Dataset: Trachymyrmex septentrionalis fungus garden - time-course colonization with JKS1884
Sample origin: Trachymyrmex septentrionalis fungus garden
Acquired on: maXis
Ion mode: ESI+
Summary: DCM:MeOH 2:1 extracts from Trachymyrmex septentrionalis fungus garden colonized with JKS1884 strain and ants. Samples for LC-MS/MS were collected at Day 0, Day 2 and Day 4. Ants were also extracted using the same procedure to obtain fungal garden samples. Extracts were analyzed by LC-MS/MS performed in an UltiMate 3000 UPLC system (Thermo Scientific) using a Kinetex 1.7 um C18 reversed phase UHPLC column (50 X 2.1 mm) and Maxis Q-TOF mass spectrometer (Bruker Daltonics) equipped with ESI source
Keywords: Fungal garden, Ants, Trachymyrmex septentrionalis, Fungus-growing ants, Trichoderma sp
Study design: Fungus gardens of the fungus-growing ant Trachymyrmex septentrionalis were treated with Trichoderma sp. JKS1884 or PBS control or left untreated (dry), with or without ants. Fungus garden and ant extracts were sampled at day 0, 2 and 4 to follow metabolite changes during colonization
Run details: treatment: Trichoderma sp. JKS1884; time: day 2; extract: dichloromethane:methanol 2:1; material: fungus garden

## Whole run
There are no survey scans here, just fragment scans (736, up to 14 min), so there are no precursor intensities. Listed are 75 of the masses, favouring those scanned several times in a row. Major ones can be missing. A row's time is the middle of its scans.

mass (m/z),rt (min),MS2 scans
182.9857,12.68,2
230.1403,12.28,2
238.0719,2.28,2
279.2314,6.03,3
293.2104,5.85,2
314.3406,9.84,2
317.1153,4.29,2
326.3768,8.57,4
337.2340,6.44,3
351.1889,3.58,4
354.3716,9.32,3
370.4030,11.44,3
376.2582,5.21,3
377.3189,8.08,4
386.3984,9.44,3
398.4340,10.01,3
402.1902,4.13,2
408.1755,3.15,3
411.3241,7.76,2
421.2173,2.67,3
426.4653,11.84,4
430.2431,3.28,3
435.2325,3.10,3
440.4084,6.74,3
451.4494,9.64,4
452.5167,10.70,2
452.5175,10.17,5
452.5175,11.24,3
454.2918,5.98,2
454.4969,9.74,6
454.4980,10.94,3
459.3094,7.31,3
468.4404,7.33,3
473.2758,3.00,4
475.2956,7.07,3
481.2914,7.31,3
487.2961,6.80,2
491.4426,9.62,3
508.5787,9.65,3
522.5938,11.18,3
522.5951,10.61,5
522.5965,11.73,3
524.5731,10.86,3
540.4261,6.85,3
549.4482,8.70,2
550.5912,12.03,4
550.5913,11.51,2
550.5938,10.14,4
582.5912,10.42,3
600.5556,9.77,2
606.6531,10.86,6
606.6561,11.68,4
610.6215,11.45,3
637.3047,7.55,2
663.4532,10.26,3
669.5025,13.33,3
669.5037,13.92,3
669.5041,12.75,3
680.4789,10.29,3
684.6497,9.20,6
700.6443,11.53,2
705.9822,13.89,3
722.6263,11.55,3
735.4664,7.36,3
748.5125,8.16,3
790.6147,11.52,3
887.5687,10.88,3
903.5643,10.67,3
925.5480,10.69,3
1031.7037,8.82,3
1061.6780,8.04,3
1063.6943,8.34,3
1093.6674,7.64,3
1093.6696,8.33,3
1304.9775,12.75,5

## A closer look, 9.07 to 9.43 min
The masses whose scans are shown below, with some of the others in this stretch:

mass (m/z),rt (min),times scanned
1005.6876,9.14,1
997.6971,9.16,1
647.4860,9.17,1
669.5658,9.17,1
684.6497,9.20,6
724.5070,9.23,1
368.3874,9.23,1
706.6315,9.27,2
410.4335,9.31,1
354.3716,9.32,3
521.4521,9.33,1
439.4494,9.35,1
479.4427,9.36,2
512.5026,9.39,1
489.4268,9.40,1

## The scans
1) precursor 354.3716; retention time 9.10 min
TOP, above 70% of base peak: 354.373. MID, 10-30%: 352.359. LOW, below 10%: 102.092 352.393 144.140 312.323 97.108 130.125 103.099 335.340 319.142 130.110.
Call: Ion formula probably C23H48NO+.

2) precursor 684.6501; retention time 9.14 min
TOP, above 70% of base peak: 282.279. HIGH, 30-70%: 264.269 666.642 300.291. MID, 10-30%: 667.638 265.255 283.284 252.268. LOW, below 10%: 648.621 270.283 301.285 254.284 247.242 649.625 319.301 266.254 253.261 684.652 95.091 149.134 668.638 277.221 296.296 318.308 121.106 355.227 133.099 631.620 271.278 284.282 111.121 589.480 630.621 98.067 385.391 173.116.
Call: Tentatively the lipid Cer 42:0;O4 (C42H85NO5, [M+H]+).
Assigned peaks:
m/z 254.284 C17H36N+
m/z 264.269 C18H34N+
m/z 265.255 C18H33O+
m/z 282.279 C18H36NO+
m/z 300.291 C18H38NO2+
m/z 319.301 C22H39O+
m/z 666.642 C42H84NO4+ (H2O lost)
m/z 684.652 C42H86NO5+ (precursor)

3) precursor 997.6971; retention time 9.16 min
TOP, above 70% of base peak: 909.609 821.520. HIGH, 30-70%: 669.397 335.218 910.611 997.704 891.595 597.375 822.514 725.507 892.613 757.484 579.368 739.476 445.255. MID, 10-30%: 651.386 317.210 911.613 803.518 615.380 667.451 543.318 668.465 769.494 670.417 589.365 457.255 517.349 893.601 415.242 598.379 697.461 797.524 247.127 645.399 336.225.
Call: Ion formula probably C61H99NaO7P+. Another ion of the same compound would help confirm this.
Assigned peaks:
m/z 317.210 C18H30NaO3+
m/z 670.417 C41H60NaO4P+•
m/z 769.494 C47H71NaO5P+
m/z 797.524 C49H75NaO5P+
m/z 997.704 C61H99NaO7P+ (precursor)

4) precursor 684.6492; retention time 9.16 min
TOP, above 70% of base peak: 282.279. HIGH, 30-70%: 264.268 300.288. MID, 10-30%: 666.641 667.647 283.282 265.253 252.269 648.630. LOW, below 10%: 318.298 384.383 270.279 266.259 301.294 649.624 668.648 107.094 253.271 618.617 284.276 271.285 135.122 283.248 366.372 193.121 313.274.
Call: Ion formula probably C42H86NO5+. A better scan would help confirm this.

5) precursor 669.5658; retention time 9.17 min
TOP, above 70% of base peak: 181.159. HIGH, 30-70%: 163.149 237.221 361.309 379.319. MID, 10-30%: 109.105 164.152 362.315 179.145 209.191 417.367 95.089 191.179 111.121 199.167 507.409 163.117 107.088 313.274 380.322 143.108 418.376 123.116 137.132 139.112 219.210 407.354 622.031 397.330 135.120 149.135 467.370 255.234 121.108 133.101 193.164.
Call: Small ions: 163.149 C12H19+, 143.108 C8H15O2+.

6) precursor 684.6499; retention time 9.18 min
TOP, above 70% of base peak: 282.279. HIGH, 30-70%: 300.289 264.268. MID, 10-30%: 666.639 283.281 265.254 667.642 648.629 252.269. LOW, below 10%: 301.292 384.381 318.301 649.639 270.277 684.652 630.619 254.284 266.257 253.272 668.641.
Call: Tentatively the lipid Cer 42:0;O4 (C42H85NO5, [M+H]+).
Assigned peaks:
m/z 252.269 C17H34N+
m/z 265.254 C18H33O+
m/z 282.279 C18H36NO+
m/z 318.301 C18H40NO3+
m/z 648.629 C42H82NO3+ (2 H2O lost)
m/z 666.639 C42H84NO4+ (H2O lost)
m/z 684.652 C42H86NO5+ (precursor)

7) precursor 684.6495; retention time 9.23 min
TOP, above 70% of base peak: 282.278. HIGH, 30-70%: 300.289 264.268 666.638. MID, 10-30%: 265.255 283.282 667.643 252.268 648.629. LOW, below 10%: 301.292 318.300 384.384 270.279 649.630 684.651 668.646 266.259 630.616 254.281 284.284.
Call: Ion formula C42H86NO5+; adduct and structure open. A better scan would help confirm this.

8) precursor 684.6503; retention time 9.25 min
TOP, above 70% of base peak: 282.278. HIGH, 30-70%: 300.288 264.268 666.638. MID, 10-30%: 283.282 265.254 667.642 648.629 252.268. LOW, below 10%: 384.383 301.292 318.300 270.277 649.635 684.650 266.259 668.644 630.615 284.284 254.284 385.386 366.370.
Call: Ion formula C42H86NO5+; adduct and structure open. A better scan would help confirm this.

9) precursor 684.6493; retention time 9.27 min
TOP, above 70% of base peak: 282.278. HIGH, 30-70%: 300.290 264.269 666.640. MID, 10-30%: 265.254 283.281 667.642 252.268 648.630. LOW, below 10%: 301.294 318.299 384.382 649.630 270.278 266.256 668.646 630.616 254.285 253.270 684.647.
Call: Ion formula C42H86NO5+; adduct and structure open. A better scan would help confirm this.
Assigned peaks:
m/z 252.268 C17H34N+
m/z 264.269 C18H34N+
m/z 265.254 C18H33O+
m/z 300.290 C18H38NO2+
m/z 648.630 C42H82NO3+ (2 H2O lost)
m/z 666.640 C42H84NO4+ (H2O lost)
m/z 684.647 C42H86NO5+ (precursor)

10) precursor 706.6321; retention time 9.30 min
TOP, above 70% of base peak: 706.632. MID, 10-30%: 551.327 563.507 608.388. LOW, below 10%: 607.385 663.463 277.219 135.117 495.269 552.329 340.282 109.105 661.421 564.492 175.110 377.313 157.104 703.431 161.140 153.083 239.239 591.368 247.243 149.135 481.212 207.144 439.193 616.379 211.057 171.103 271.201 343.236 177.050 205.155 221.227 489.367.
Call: Elutes with scan 2, and the two masses fit one molecule, C42H85NO5, as [M+H]+ there and [M+Na]+ here. The ion is then C42H85NNaO5+.

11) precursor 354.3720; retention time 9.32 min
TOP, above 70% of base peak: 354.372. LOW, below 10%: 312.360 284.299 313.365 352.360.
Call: Ion formula probably C23H48NO+.

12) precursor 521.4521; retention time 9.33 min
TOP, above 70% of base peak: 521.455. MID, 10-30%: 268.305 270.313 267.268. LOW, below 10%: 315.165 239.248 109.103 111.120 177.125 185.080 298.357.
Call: Ion formula C31H62NaO4+; adduct and structure open. Another ion of the same compound would help confirm this.

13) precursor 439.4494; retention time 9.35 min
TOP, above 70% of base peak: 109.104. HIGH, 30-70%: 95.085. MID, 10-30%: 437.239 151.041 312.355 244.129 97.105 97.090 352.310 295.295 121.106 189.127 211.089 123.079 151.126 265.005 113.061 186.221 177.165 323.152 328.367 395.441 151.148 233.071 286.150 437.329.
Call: Ion formula probably C29H59O2+.

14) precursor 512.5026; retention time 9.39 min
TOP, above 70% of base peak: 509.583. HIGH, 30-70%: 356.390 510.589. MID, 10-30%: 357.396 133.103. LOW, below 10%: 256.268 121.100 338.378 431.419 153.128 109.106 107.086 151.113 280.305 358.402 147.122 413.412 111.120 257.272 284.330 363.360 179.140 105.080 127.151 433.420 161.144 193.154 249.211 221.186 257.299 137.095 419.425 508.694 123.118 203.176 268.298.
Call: Ion formula probably C32H66NO3+. Much of the strong signal is not assigned to this ion.

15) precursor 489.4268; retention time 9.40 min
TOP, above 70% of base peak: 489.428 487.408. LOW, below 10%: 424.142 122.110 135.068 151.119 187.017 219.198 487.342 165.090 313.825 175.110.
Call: Ion formula probably C30H58NaO3+. Another ion of the same compound would help confirm this.

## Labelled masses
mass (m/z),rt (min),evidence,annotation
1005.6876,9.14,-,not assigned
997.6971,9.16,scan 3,tentatively C61H99NaO7P+
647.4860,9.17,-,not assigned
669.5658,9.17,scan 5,not assigned
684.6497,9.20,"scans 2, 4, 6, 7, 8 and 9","tentatively Cer 42:0;O4, C42H85NO5 [M+H]+"
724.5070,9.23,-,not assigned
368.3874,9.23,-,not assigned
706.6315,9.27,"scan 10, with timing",probably [M+Na]+ of the molecule that gives 684.6497 (tentatively Cer 42:0;O4)
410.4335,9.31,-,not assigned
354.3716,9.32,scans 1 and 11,tentatively C23H48NO+
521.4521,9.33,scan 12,probably C31H62NaO4+
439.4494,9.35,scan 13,tentatively C29H59O2+
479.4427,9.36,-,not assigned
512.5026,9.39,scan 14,tentatively C32H66NO3+ (the spectrum may be mixed)
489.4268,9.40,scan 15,tentatively C30H58NaO3+

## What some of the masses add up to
- At 9.20 min, 2 masses probably come from one molecule, tentatively Cer 42:0;O4 (C42H85NO5): 684.6497 [M+H]+ and 706.6315 [M+Na]+.